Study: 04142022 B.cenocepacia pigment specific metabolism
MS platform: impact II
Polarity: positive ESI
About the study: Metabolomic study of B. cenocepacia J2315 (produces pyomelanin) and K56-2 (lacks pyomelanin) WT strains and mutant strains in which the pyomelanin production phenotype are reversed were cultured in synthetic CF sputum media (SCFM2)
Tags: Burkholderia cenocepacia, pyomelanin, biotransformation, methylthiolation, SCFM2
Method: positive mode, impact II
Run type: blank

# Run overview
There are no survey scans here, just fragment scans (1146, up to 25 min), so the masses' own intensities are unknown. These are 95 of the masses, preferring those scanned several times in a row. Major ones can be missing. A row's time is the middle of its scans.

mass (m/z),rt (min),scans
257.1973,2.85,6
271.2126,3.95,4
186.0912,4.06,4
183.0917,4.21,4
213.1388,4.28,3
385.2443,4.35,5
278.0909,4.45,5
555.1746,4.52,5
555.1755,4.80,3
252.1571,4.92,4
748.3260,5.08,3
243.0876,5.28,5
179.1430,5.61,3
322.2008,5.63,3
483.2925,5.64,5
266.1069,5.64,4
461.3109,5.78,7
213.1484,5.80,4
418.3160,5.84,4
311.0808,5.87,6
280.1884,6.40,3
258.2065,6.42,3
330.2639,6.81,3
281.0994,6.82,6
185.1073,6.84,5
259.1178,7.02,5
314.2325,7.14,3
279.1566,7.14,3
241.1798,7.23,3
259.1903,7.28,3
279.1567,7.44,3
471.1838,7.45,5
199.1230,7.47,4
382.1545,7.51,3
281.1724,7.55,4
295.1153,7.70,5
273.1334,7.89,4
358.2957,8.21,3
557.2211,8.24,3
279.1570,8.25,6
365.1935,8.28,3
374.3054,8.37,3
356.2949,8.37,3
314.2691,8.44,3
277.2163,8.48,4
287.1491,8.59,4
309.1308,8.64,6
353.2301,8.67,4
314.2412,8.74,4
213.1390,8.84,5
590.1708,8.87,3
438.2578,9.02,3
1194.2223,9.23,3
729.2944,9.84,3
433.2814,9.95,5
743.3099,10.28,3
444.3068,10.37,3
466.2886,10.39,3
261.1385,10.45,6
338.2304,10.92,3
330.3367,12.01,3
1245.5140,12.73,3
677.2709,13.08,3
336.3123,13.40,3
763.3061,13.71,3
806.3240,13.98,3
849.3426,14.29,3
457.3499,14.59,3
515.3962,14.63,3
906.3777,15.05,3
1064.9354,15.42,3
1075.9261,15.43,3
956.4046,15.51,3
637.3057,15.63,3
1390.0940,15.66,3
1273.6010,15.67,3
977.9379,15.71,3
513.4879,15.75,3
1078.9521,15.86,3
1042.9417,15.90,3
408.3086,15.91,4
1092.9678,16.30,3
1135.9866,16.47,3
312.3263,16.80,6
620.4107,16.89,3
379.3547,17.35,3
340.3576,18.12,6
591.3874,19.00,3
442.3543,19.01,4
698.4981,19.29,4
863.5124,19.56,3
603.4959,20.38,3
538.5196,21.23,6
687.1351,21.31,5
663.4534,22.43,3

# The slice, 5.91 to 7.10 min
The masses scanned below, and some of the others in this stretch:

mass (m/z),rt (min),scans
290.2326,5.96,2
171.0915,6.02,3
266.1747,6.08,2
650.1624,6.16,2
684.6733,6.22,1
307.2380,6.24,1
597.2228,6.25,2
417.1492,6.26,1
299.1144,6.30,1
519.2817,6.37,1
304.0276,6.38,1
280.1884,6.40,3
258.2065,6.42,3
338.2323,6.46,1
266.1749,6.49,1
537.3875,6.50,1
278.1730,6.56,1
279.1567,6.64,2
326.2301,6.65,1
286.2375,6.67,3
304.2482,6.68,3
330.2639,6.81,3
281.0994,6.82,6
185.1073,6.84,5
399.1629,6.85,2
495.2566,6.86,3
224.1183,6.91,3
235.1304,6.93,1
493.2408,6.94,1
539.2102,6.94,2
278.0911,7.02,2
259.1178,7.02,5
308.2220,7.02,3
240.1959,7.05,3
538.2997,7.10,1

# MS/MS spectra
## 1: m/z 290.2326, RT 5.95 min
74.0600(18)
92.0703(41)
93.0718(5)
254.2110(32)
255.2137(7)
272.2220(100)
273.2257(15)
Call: C15H32NO4+; most likely C15H31NO4 as [M+H]+. No structure assigned.
Assigned peaks:
- 272.2220 C15H30NO3+
- 254.2110 C15H28NO2+
- 92.0703 C3H10NO2+
- 74.0600 C3H8NO+

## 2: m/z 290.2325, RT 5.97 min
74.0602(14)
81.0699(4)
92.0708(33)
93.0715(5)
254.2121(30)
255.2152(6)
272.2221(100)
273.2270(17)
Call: C15H32NO4+; most likely C15H31NO4 as [M+H]+. No structure assigned.
Assigned peaks:
- 272.2221 C15H30NO3+
- 92.0708 C3H10NO2+
- 81.0699 C6H9+
- 74.0602 C3H8NO+

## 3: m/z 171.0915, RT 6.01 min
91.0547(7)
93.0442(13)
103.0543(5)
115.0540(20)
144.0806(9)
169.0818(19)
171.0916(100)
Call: C11H11N2+; most likely C11H10N2 as [M+H]+. No structure assigned.
Assigned peaks:
- 171.0916 C11H11N2+ (precursor)
- 144.0806 C10H10N+
- 115.0540 C9H7+
- 103.0543 C8H7+
- 93.0442 C5H5N2+
- 91.0547 C7H7+

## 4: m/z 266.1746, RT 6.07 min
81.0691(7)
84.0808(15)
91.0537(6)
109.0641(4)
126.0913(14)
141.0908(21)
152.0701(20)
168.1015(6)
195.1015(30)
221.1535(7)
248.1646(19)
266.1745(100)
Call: Ion formula C15H24NO3+; adduct and structure open.
Assigned peaks:
- 266.1745 C15H24NO3+ (precursor)
- 248.1646 C15H22NO2+
- 221.1535 C14H21O2+
- 195.1015 C11H15O3+
- 168.1015 C9H14NO2+
- 152.0701 C8H10NO2+
- 141.0908 C8H13O2+
- 126.0913 C7H12NO+
- 109.0641 C7H9O+
- 91.0537 C7H7+
- 84.0808 C5H10N+
- 81.0691 C6H9+

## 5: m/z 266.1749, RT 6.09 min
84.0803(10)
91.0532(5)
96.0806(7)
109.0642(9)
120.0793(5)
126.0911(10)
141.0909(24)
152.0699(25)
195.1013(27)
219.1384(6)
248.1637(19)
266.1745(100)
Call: Ion formula C15H24NO3+; adduct and structure open.
Assigned peaks:
- 266.1745 C15H24NO3+ (precursor)
- 248.1637 C15H22NO2+
- 219.1384 C14H19O2+
- 195.1013 C11H15O3+
- 152.0699 C8H10NO2+
- 141.0909 C8H13O2+
- 126.0911 C7H12NO+
- 109.0642 C7H9O+
- 96.0806 C6H10N+
- 91.0532 C7H7+
- 84.0803 C5H10N+

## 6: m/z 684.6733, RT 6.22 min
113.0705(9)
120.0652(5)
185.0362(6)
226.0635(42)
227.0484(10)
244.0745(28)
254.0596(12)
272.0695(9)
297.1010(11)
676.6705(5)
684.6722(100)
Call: Small ions: 120.0652 C4H10NO3+, 113.0705 C5H9N2O+. No formula scored well. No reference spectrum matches.

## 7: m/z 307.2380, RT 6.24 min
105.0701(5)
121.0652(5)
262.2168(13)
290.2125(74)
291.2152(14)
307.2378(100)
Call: Ion formula C18H31N2O2+; adduct and structure open.

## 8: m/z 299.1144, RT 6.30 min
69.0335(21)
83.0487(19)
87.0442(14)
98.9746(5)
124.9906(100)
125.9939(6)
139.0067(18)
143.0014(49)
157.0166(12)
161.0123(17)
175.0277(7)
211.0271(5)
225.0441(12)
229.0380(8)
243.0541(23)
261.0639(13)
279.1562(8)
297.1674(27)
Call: Small ions: 87.0442 C4H7O2+, 83.0487 C5H7O+, 69.0335 C4H5O+. No formula scored well. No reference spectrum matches.

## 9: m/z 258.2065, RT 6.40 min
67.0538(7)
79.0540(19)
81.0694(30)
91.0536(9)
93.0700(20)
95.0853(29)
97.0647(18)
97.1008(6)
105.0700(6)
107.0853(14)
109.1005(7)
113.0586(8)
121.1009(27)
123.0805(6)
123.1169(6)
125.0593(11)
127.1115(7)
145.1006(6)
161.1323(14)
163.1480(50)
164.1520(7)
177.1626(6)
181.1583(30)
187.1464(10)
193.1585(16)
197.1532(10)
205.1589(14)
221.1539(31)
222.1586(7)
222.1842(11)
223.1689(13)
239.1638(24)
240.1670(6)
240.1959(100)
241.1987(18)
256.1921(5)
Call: Ion formula C14H28NO3+; adduct and structure open.
Assigned peaks:
- 240.1959 C14H26NO2+
- 223.1689 C14H23O2+
- 222.1842 C14H24NO+
- 205.1589 C14H21O+
- 197.1532 C12H21O2+
- 193.1585 C13H21O+
- 181.1583 C12H21O+
- 177.1626 C13H21+
- 163.1480 C12H19+
- 161.1323 C12H17+
- 145.1006 C11H13+
- 127.1115 C8H15O+
- 125.0593 C7H9O2+
- 123.1169 C9H15+
- 123.0805 C8H11O+
- 121.1009 C9H13+
- 113.0586 C6H9O2+
- 109.1005 C8H13+
- 107.0853 C8H11+
- 105.0700 C8H9+
- 97.1008 C7H13+
- 97.0647 C6H9O+
- 95.0853 C7H11+
- 93.0700 C7H9+
- 91.0536 C7H7+
- 81.0694 C6H9+
- 79.0540 C6H7+
- 67.0538 C5H7+

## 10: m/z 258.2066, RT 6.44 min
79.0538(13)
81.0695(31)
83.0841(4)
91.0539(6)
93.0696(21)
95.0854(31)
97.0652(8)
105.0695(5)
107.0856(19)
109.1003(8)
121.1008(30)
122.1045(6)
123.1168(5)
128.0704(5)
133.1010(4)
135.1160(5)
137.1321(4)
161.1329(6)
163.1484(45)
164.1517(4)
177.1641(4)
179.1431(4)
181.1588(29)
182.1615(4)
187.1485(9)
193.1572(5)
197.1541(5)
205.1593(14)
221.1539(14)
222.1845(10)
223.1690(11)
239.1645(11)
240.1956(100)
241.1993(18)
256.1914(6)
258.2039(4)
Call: Ion formula C14H28NO3+; adduct and structure open.
Assigned peaks:
- 258.2039 C14H28NO3+ (precursor)
- 240.1956 C14H26NO2+
- 223.1690 C14H23O2+
- 222.1845 C14H24NO+
- 205.1593 C14H21O+
- 197.1541 C12H21O2+
- 187.1485 C14H19+
- 181.1588 C12H21O+
- 177.1641 C13H21+
- 163.1484 C12H19+
- 161.1329 C12H17+
- 137.1321 C10H17+
- 135.1160 C10H15+
- 133.1010 C10H13+
- 128.0704 C6H10NO2+
- 123.1168 C9H15+
- 121.1008 C9H13+
- 109.1003 C8H13+
- 107.0856 C8H11+
- 105.0695 C8H9+
- 97.0652 C6H9O+
- 95.0854 C7H11+
- 93.0696 C7H9+
- 91.0539 C7H7+
- 81.0695 C6H9+
- 79.0538 C6H7+

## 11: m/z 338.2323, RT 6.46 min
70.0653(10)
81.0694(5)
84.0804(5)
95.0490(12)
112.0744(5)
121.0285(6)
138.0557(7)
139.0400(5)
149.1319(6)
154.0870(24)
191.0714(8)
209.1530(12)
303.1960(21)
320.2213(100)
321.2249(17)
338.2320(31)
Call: C19H32NO4+; most likely C19H31NO4 as [M+H]+. No structure assigned.
Assigned peaks:
- 338.2320 C19H32NO4+ (precursor)
- 320.2213 C19H30NO3+
- 303.1960 C19H27O3+
- 209.1530 C13H21O2+
- 154.0870 C8H12NO2+
- 149.1319 C11H17+
- 138.0557 C7H8NO2+
- 121.0285 C7H5O2+
- 95.0490 C6H7O+
- 84.0804 C5H10N+
- 81.0694 C6H9+
- 70.0653 C4H8N+

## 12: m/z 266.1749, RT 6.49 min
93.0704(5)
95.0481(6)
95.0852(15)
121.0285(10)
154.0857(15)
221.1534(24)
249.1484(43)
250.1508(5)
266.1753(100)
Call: Ion formula C15H24NO3+; adduct and structure open.
Assigned peaks:
- 266.1753 C15H24NO3+ (precursor)
- 249.1484 C15H21O3+
- 221.1534 C14H21O2+
- 154.0857 C8H12NO2+
- 121.0285 C7H5O2+
- 95.0852 C7H11+
- 95.0481 C6H7O+
- 93.0704 C7H9+

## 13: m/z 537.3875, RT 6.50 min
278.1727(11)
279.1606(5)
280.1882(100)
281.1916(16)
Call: Ion formula C28H54N2NaO6+; adduct and structure open.
Assigned peaks:
- 280.1882 C14H27NNaO3+
- 278.1727 C14H25NNaO3+

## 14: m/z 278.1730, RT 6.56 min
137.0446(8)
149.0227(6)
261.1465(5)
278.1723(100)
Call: Ion formula C14H25NNaO3+; adduct and structure open. Another ion of the same compound would help confirm this.
Assigned peaks:
- 278.1723 C14H25NNaO3+ (precursor)
- 261.1465 C14H22NaO3+

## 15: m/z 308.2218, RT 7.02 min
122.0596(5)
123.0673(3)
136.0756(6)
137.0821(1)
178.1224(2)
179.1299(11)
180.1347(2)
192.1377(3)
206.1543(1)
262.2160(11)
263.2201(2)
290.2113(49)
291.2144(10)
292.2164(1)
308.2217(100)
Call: C18H30NO3+; most likely C18H29NO3 as [M+H]+. No structure assigned. Likely class: Pyridines and derivatives.
Assigned peaks:
- 308.2217 C18H30NO3+ (precursor)
- 290.2113 C18H28NO2+
- 262.2160 C17H28NO+
- 192.1377 C12H18NO+
- 179.1299 C11H17NO+•
- 136.0756 C8H10NO+
- 122.0596 C7H8NO+

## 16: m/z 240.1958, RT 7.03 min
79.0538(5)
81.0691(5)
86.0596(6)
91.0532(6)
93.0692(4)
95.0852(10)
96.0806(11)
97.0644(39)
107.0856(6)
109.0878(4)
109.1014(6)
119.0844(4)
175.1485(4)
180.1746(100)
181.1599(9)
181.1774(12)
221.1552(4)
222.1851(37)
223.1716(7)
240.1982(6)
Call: Ion formula C14H26NO2+; adduct and structure open.
Assigned peaks:
- 240.1982 C14H26NO2+ (precursor)
- 222.1851 C14H24NO+
- 180.1746 C12H22N+
- 175.1485 C13H19+
- 109.1014 C8H13+
- 107.0856 C8H11+
- 97.0644 C6H9O+
- 96.0806 C6H10N+
- 95.0852 C7H11+
- 93.0692 C7H9+
- 91.0532 C7H7+
- 86.0596 C4H8NO+
- 81.0691 C6H9+
- 79.0538 C6H7+

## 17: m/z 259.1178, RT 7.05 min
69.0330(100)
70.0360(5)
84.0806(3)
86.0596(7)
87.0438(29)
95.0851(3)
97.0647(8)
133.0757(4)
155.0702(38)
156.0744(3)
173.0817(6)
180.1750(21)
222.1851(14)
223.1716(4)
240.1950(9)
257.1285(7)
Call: C12H19O6+; most likely C12H18O6 as [M+H]+. No structure assigned.
Assigned peaks:
- 155.0702 C8H11O3+
- 97.0647 C6H9O+
- 87.0438 C4H7O2+
- 69.0330 C4H5O+
Chance of each structure for C12H18O6 [M+H]+:
- 4,8,12-trimethyl-1,5,9-trioxacyclododecane-2,6,10-trione, CC1CC(=O)OC(C)CC(=O)OC(C)CC(=O)O1 0.08
- 3,8,12-trimethyl-1,5,9-trioxacyclododecane-2,6,10-trione, CC1CC(=O)OCC(C)C(=O)OC(C)CC(=O)O1 0.05
- 3-[3-[(Z)-but-2-enoyl]oxybutanoyloxy]butanoic acid, CC=CC(=O)OC(C)CC(=O)OC(C)CC(=O)O 0.04
- other 0.83

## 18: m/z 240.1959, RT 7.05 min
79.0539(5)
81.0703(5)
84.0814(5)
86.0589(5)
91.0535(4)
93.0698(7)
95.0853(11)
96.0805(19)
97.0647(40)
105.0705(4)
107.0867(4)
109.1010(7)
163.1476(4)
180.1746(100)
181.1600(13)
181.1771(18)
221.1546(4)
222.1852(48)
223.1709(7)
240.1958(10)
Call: Ion formula C14H26NO2+; adduct and structure open.
Assigned peaks:
- 240.1958 C14H26NO2+ (precursor)
- 222.1852 C14H24NO+
- 180.1746 C12H22N+
- 163.1476 C12H19+
- 109.1010 C8H13+
- 97.0647 C6H9O+
- 96.0805 C6H10N+
- 95.0853 C7H11+
- 93.0698 C7H9+
- 86.0589 C4H8NO+
- 84.0814 C5H10N+
- 81.0703 C6H9+
- 79.0539 C6H7+

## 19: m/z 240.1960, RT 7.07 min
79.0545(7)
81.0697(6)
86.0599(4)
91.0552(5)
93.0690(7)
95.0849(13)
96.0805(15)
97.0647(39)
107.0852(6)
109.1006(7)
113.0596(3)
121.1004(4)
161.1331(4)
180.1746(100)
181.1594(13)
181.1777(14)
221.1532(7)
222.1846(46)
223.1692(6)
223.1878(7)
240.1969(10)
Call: Ion formula C14H26NO2+; adduct and structure open.
Assigned peaks:
- 240.1969 C14H26NO2+ (precursor)
- 223.1692 C14H23O2+
- 222.1846 C14H24NO+
- 181.1594 C12H21O+
- 180.1746 C12H22N+
- 161.1331 C12H17+
- 121.1004 C9H13+
- 109.1006 C8H13+
- 107.0852 C8H11+
- 97.0647 C6H9O+
- 96.0805 C6H10N+
- 95.0849 C7H11+
- 93.0690 C7H9+
- 86.0599 C4H8NO+
- 81.0697 C6H9+
- 79.0545 C6H7+

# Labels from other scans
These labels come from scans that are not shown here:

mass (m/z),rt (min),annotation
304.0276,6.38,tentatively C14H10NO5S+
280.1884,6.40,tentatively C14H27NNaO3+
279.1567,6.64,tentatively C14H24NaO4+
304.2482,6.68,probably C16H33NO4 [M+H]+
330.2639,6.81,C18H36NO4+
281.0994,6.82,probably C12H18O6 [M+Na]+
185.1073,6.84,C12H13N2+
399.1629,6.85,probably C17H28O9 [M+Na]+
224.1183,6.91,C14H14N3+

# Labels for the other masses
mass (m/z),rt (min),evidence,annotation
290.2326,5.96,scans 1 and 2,probably C15H31NO4 [M+H]+
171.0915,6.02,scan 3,probably C11H10N2 [M+H]+
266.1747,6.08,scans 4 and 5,C15H24NO3+
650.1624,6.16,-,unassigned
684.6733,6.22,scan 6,unassigned
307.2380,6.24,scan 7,probably C18H31N2O2+
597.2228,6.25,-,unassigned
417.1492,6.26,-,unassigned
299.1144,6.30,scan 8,unassigned
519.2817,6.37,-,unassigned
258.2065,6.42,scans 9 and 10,C14H28NO3+
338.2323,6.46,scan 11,probably C19H31NO4 [M+H]+
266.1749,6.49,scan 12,C15H24NO3+
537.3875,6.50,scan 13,C28H54N2NaO6+
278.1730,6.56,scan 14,probably C14H25NNaO3+
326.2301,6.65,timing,probably [M+Na]+ of the molecule that gives 304.2482 (C16H33NO4)
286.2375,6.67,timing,probably [M+H-H2O]+ of the molecule that gives 304.2482 (C16H33NO4)
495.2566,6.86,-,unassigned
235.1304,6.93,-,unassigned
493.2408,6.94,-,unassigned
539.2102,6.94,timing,probably [2M+Na]+ of the molecule that gives 259.1178 (C12H18O6)
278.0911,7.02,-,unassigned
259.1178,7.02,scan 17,probably C12H18O6 [M+H]+
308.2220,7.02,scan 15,probably C18H29NO3 [M+H]+
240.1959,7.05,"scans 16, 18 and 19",C14H26NO2+
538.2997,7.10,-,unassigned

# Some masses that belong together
- At 6.68 min, 3 masses probably come from one molecule, C16H33NO4: 304.2482 [M+H]+, 326.2301 [M+Na]+ and 286.2375 [M+H-H2O]+.
- At 7.02 min, 2 masses probably come from one molecule, C12H18O6: 259.1178 [M+H]+ and 539.2102 [2M+Na]+.